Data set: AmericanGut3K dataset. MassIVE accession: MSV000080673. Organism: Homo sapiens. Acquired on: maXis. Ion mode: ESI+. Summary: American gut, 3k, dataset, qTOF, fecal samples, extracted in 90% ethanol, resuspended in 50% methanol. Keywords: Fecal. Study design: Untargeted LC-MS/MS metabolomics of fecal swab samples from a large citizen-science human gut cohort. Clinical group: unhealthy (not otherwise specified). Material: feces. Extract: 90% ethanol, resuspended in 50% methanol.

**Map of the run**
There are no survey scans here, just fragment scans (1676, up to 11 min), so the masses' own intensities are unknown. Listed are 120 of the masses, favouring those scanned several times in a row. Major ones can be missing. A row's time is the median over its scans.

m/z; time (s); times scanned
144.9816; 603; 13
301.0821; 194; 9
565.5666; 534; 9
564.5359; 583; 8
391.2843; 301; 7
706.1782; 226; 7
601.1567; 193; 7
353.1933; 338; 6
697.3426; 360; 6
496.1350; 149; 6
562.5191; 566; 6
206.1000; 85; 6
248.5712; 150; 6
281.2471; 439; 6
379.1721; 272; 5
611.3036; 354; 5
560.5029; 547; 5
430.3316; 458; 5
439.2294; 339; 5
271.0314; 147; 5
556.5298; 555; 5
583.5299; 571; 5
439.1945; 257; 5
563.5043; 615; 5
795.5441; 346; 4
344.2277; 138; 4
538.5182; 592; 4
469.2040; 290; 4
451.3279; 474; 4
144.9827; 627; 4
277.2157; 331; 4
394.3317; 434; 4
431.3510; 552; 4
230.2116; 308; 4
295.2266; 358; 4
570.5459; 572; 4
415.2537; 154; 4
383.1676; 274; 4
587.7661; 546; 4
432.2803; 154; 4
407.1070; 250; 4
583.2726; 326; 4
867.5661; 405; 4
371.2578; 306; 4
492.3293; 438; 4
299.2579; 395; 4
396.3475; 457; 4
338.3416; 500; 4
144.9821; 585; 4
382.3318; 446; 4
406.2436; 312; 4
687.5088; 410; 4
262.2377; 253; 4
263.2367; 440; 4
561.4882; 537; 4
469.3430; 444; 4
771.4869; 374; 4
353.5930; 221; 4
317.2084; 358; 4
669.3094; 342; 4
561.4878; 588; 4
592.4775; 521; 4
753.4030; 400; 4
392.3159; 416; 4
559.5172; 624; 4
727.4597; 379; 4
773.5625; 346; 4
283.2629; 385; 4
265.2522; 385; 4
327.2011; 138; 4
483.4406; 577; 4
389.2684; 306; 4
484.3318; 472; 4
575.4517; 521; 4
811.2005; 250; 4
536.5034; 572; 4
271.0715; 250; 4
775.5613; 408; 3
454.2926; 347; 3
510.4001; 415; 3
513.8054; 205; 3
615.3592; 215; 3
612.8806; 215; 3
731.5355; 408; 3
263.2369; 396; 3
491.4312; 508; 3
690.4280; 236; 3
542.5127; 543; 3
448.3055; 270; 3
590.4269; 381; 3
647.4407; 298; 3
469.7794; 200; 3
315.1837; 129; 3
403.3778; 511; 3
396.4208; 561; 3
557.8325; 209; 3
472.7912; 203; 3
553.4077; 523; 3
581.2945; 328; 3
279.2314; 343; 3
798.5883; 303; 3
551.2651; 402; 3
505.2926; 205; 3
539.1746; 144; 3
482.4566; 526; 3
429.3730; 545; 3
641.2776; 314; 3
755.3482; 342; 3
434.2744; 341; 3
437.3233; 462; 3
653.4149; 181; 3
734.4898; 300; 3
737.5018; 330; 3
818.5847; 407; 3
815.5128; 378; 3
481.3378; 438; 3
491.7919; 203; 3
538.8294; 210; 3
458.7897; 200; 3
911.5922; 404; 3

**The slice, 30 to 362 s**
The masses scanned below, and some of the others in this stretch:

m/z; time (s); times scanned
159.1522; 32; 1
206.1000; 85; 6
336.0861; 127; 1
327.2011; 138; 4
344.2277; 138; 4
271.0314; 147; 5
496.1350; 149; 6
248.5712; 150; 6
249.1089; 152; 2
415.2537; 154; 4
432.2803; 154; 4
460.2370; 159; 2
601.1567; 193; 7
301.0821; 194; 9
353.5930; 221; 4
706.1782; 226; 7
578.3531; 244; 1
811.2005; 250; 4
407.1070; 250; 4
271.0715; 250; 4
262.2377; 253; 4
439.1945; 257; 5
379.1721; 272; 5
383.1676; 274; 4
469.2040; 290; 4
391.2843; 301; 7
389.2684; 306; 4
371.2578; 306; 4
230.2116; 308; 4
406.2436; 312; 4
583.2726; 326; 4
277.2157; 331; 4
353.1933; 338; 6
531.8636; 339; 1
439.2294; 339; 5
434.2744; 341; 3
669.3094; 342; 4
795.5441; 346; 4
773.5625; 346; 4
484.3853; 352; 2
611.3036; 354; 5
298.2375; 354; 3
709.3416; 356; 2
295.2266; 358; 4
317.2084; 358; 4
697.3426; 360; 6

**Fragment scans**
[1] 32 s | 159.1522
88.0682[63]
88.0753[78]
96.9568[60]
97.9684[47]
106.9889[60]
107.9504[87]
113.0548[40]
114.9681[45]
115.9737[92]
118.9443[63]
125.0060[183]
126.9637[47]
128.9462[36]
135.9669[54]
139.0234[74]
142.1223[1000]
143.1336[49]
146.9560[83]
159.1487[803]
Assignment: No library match. No formula scored well.

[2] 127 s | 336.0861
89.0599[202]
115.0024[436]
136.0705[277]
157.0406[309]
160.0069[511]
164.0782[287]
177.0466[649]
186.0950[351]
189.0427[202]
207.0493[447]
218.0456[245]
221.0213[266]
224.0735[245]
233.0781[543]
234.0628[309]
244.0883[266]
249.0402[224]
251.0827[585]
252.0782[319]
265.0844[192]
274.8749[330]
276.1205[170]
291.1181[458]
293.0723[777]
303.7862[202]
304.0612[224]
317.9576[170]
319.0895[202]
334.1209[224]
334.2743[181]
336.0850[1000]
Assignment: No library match. No formula scored well. Small ions: 115.0024 C4H3O4+, 89.0599 C4H9O2+. Often a marker: 89.0599 (polyethylene glycol unit); isomers are possible.

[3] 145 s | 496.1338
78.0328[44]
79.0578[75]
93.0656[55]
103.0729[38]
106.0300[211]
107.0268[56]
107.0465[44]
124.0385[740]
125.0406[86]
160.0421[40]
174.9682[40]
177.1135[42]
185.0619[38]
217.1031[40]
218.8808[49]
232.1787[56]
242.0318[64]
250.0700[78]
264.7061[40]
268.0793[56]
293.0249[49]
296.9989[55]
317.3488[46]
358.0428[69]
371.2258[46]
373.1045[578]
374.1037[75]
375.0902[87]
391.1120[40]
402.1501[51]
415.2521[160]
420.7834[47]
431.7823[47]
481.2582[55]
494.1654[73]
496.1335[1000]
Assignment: C24H22N3O9+; most likely C24H21N3O9 as [M+H]+. No structure assigned. A better scan would help confirm this. Estimated probability 0.89.
Annotated peaks:
- 496.1335: precursor
- 391.1120: C18H19N2O8+ loss of C6H3NO
- 250.0700: C12H12NO5+
- 124.0385: C6H6NO2+
- 93.0656: C2H9N2O2+
- 78.0328: C5H4N+
Ranked candidates for C24H21N3O9 [M+H]+:
- O=C(OC1C(O)C(O)C(O)C(OC(=O)c2cccnc2)C1OC(=O)c1cccnc1)c1cccnc1, p=14%
- O=C(OC1C(O)C(O)C(OC(=O)c2cccnc2)C(OC(=O)c2cccnc2)C1O)c1cccnc1, p=14%
- O=C(OCC1OC(OC(=O)c2cccnc2)C(O)C(OC(=O)c2cccnc2)C1O)c1cccnc1, p=13%
- something else, p=59%

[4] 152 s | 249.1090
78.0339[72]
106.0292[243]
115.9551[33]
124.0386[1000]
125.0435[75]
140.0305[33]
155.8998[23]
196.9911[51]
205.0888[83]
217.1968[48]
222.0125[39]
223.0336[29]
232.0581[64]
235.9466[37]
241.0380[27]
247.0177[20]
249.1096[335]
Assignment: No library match. No formula scored well.

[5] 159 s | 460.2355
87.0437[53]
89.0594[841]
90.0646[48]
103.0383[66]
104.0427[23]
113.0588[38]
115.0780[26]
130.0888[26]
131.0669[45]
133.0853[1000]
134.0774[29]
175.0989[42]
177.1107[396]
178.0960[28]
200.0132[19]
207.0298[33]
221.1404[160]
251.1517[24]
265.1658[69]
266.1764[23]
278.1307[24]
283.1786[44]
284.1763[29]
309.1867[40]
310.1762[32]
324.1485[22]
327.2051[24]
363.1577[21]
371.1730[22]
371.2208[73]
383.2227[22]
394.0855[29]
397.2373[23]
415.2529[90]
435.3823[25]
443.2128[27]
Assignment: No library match. No formula scored well. Small ions: 133.0853 C6H13O3+, 103.0383 C4H7O3+, 89.0594 C4H9O2+, 87.0437 C4H7O2+. Often a marker: 133.0853 (polyethylene glycol unit), 89.0594 (polyethylene glycol unit); isomers are possible.

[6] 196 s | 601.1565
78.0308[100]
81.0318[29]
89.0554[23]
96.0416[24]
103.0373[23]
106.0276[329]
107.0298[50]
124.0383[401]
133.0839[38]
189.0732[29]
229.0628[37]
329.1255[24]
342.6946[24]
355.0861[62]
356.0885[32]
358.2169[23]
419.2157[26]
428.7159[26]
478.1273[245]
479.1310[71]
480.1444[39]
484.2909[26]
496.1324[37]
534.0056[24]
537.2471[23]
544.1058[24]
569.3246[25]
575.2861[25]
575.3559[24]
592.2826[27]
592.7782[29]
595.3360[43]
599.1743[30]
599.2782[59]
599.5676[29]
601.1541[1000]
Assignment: Likely Nicofuranose, O=C(OCC1OC(O)(COC(=O)c2cccnc2)C(OC(=O)c2cccnc2)C1OC(=O)c1cccnc1)c1cccnc1 or a close isomer (C30H24N4O10, [M+H]+). Estimated probability 0.70. Class: Carboxylic acids and derivatives.
Annotated peaks:
- 601.1541: precursor
- 496.1324: C24H22N3O9+ loss of C6H3NO
- 480.1444: C29H22NO6+ loss of CH3N3O4
- 478.1273: C29H20NO6+ loss of CH5N3O4
- 124.0383: C6H6NO2+
- 106.0276: C6H4NO+
Ranked candidates for C30H24N4O10 [M+H]+:
- Nicofuranose, O=C(OCC1OC(O)(COC(=O)c2cccnc2)C(OC(=O)c2cccnc2)C1OC(=O)c1cccnc1)c1cccnc1, p=36%
- O=C(OC1C(O)C(O)C(OC(=O)c2cccnc2)C(OC(=O)c2cccnc2)C1OC(=O)c1cccnc1)c1cccnc1, p=8%
- O=C(OCC1OC(OC(=O)c2cccnc2)C(OC(=O)c2cccnc2)C(OC(=O)c2cccnc2)C1O)c1cccnc1 (in silico), p=3%
- O=C(OCC1OC(OC(=O)c2cccnc2)C(O)C(OC(=O)c2cccnc2)C1OC(=O)c1cccnc1)c1cccnc1 (in silico), p=3%
- something else, p=50%

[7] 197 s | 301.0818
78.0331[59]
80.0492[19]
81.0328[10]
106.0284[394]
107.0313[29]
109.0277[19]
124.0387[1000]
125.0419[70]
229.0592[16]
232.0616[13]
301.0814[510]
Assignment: Tentative composition C15H13N2O5+. Another ion of the same compound would help confirm this. Estimated probability 0.62.
Annotated peaks:
- 301.0814: precursor
- 124.0387: C6H6NO2+ loss of C9H7NO3
- 106.0284: C6H4NO+ loss of C9H9NO4
- 78.0331: C5H4N+

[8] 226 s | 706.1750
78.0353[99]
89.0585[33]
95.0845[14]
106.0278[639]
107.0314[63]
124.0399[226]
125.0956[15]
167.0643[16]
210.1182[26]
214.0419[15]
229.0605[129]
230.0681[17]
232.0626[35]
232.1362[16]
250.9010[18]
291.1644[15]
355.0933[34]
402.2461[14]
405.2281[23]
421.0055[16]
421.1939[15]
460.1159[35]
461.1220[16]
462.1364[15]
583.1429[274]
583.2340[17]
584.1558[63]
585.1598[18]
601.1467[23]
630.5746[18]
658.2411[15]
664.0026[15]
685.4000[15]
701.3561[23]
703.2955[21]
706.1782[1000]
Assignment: Tentative composition C36H28N5O11+. Estimated probability 0.61.
Annotated peaks:
- 706.1782: precursor
- 584.1558: C33H22N5O6+ loss of C3H6O5
- 583.1429: C30H23N4O9+ loss of C6H5NO2
- 460.1159: C29H18NO5+
- 229.0605: C12H9N2O3+
- 106.0278: C6H4NO+
- 89.0585: C4H9O2+
Ranked candidates for C36H27N5O11 [M+H]+:
- O=C(OCC1OC(OC(=O)c2cccnc2)C(OC(=O)c2cccnc2)C(OC(=O)c2cccnc2)C1OC(=O)c1cccnc1)c1cccnc1 (in silico), p=9%
- O=C(OC1C(O)C(OC(=O)c2cccnc2)C(OC(=O)c2cccnc2)C(OC(=O)c2cccnc2)C1OC(=O)c1cccnc1)c1cccnc1, p=8%
- O=CC(OC(=O)c1cccnc1)C(OC(=O)c1cccnc1)C(OC(=O)c1cccnc1)C(COC(=O)c1cccnc1)OC(=O)c1cccnc1, p=6%
- something else, p=77%

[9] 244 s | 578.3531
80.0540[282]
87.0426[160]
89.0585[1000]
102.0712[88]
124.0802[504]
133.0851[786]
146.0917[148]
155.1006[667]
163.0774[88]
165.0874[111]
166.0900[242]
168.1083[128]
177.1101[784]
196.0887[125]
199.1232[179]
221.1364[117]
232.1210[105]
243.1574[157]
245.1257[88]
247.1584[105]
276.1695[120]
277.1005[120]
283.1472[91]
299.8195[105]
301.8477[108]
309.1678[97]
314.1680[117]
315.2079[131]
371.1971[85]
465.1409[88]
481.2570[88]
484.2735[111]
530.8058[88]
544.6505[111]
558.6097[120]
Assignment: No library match. No formula scored well. Small ions: 146.0917 C5H12N3O2+, 133.0851 C6H13O3+. Often a marker: 133.0851 (polyethylene glycol unit); isomers are possible.

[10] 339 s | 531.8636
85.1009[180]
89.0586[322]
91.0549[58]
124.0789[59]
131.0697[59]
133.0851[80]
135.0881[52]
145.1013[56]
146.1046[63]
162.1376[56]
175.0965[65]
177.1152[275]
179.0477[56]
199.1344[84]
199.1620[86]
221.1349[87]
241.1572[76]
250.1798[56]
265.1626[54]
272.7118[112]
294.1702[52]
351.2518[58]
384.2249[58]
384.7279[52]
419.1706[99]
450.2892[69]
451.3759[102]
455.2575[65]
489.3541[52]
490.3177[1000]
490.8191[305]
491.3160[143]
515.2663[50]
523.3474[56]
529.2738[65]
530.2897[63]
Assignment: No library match. No formula scored well. Small ions: 145.1013 C11H13+, 133.0851 C6H13O3+, 131.0697 C6H11O3+, 85.1009 C6H13+.

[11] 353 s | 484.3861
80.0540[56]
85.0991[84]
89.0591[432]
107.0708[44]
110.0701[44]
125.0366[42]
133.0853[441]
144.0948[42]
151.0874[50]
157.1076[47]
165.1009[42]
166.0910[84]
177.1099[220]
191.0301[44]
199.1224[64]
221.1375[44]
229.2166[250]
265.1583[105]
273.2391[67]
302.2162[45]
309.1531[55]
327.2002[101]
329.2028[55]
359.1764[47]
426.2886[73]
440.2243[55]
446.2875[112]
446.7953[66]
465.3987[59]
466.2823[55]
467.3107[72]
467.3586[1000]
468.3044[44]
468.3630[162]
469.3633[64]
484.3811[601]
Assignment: Tentative composition C24H54NO8+. A better scan would help confirm this.

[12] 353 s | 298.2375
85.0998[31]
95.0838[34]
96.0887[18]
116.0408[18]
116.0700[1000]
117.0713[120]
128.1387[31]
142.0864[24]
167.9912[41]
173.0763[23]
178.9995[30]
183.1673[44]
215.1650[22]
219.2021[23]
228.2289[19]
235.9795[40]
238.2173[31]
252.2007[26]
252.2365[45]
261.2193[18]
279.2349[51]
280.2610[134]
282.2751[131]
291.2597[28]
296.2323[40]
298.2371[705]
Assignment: C17H32NO3+; most likely C17H31NO3 as [M+H]+. No structure assigned. Estimated probability 0.83. Class: Carboxylic acids and derivatives.
Annotated peaks:
- 116.0700: C5H10NO2+ loss of C12H22O
Ranked candidates for C17H31NO3 [M+H]+:
- 1-dodecanoylpyrrolidine-2-carboxylic acid, CCCCCCCCCCCC(=O)N1CCCC1C(=O)O, p=13%
- something else, p=87%

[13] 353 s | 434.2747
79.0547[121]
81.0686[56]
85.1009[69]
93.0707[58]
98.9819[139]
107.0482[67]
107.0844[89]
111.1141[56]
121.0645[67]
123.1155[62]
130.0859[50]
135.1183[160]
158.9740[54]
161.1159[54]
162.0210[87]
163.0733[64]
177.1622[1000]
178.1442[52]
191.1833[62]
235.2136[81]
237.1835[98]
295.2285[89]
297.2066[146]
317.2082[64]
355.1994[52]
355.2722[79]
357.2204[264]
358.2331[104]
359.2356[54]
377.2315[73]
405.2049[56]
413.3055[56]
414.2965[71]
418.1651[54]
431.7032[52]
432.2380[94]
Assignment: C21H40NO8+; most likely C21H36O8 as [M+NH4]+. No structure assigned. Estimated probability 0.74.
Annotated peaks:
- 237.1835: C15H25O2+ loss of C6H15NO6
- 177.1622: C13H21+
- 161.1159: C8H17O3+
- 123.1155: C9H15+
- 121.0645: C8H9O+
- 107.0844: C8H11+
- 107.0482: C7H7O+
- 85.1009: C6H13+
- 81.0686: C6H9+
- 79.0547: C6H7+

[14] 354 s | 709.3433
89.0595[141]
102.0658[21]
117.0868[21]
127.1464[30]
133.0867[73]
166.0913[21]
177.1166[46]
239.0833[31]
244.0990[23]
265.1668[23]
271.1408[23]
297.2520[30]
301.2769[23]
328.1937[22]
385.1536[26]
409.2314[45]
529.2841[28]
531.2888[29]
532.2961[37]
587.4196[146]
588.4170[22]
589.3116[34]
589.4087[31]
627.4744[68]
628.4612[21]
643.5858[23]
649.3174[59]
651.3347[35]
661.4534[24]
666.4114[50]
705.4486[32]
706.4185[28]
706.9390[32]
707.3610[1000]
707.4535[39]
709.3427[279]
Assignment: Tentative composition C34H54NaO14+. A better scan would help confirm this. Some main peaks are unassigned, so the spectrum may be mixed.

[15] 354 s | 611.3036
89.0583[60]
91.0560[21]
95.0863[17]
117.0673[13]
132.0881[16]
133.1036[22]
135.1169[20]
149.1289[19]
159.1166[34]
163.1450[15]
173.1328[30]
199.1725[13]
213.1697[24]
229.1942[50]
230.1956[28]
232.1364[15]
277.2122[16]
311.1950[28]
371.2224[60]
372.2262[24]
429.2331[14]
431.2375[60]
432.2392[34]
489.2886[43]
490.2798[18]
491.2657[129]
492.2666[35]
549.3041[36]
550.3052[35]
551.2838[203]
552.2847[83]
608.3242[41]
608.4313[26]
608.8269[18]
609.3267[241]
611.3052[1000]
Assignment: Tentative composition C29H48NaO12+. A better scan would help confirm this.

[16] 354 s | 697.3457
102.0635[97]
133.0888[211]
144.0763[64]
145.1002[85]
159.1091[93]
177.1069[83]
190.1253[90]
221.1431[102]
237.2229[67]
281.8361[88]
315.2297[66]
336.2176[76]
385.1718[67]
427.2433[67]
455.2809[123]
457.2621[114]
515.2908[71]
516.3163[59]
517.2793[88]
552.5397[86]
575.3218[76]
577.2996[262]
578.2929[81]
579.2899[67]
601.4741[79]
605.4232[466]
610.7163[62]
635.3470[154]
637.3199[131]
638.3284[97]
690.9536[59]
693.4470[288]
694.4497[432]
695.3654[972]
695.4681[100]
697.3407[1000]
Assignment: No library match. No formula scored well. Small ions: 145.1002 C11H13+, 144.0763 C5H10N3O2+.

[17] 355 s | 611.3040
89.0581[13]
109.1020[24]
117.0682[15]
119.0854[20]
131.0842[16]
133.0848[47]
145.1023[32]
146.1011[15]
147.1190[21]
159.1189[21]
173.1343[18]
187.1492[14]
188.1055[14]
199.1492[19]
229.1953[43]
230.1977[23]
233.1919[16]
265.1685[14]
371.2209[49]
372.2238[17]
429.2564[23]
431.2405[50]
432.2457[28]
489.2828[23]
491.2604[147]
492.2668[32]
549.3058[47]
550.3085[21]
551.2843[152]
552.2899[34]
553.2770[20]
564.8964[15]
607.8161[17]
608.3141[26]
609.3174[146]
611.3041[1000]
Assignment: Tentative composition C29H48NaO12+. A better scan would help confirm this. Estimated probability 0.88.
Annotated peaks:
- 611.3041: precursor
- 551.2843: C29H43O10+
- 492.2668: C25H41NaO8+•
- 491.2604: C25H40NaO8+ loss of C4H8O4
- 489.2828: C28H41O7+
- 432.2457: C23H37NaO6+•
- 431.2405: C23H36NaO6+ loss of C6H12O6
- 229.1953: C17H25+
- 133.0848: C6H13O3+
- 131.0842: C10H11+
- 119.0854: C9H11+

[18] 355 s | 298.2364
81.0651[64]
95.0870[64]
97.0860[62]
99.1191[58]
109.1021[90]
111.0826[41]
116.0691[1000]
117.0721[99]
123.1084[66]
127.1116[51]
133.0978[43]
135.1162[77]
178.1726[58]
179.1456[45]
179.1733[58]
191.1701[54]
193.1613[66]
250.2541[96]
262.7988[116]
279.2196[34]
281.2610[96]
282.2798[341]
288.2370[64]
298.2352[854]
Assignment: Ion formula C17H32NO3+; adduct and structure open. A better scan would help confirm this.

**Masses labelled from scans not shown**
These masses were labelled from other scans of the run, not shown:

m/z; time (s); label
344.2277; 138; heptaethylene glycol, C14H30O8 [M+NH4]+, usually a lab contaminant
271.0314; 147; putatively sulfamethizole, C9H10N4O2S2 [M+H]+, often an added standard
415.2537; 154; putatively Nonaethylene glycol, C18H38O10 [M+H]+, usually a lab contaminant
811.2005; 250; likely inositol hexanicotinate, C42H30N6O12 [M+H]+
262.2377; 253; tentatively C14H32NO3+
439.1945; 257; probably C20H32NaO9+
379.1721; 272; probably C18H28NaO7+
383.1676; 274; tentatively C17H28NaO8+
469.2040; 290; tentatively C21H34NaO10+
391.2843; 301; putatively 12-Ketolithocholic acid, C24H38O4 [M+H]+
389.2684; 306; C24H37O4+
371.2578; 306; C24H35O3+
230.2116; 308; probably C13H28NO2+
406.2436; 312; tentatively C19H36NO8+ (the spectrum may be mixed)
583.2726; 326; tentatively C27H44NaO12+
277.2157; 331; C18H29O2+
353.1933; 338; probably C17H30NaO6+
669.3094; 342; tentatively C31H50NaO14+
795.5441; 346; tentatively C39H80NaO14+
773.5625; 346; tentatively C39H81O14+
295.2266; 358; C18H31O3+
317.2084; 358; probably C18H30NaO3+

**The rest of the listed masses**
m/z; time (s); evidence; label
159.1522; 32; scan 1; unassigned
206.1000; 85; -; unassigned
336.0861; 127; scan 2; unassigned
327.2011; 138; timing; probably [M+H]+ of the molecule that gives 344.2277 (heptaethylene glycol), usually a lab contaminant
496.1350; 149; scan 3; probably C24H21N3O9 [M+H]+
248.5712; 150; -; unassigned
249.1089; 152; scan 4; unassigned
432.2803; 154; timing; probably [M+NH4]+ of the molecule that gives 415.2537 (putatively Nonaethylene glycol), usually a lab contaminant
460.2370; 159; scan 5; unassigned
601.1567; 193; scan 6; likely Nicofuranose or an isomer, C30H24N4O10 [M+H]+
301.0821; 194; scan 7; tentatively C15H13N2O5+
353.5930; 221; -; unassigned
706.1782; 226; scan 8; tentatively C36H28N5O11+
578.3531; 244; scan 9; unassigned
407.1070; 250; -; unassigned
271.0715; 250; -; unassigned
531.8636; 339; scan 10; unassigned
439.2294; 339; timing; probably [M+Na]+ of the molecule that gives 434.2744 (C21H36O8)
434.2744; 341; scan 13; probably C21H36O8 [M+NH4]+
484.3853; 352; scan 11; tentatively C24H54NO8+
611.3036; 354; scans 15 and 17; tentatively C29H48NaO12+
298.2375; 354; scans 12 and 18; probably C17H31NO3 [M+H]+
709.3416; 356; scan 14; tentatively C34H54NaO14+ (the spectrum may be mixed)
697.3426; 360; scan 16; unassigned

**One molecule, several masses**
- At 138 s, 2 masses probably come from one molecule, heptaethylene glycol (C14H30O8), usually a lab contaminant: 344.2277 [M+NH4]+ and 327.2011 [M+H]+.
- At 154 s, 2 masses probably come from one molecule, putatively Nonaethylene glycol (C18H38O10), usually a lab contaminant: 415.2537 [M+H]+ and 432.2803 [M+NH4]+.
- At 341 s, 2 masses probably come from one molecule, C21H36O8: 434.2744 [M+NH4]+ and 439.2294 [M+Na]+.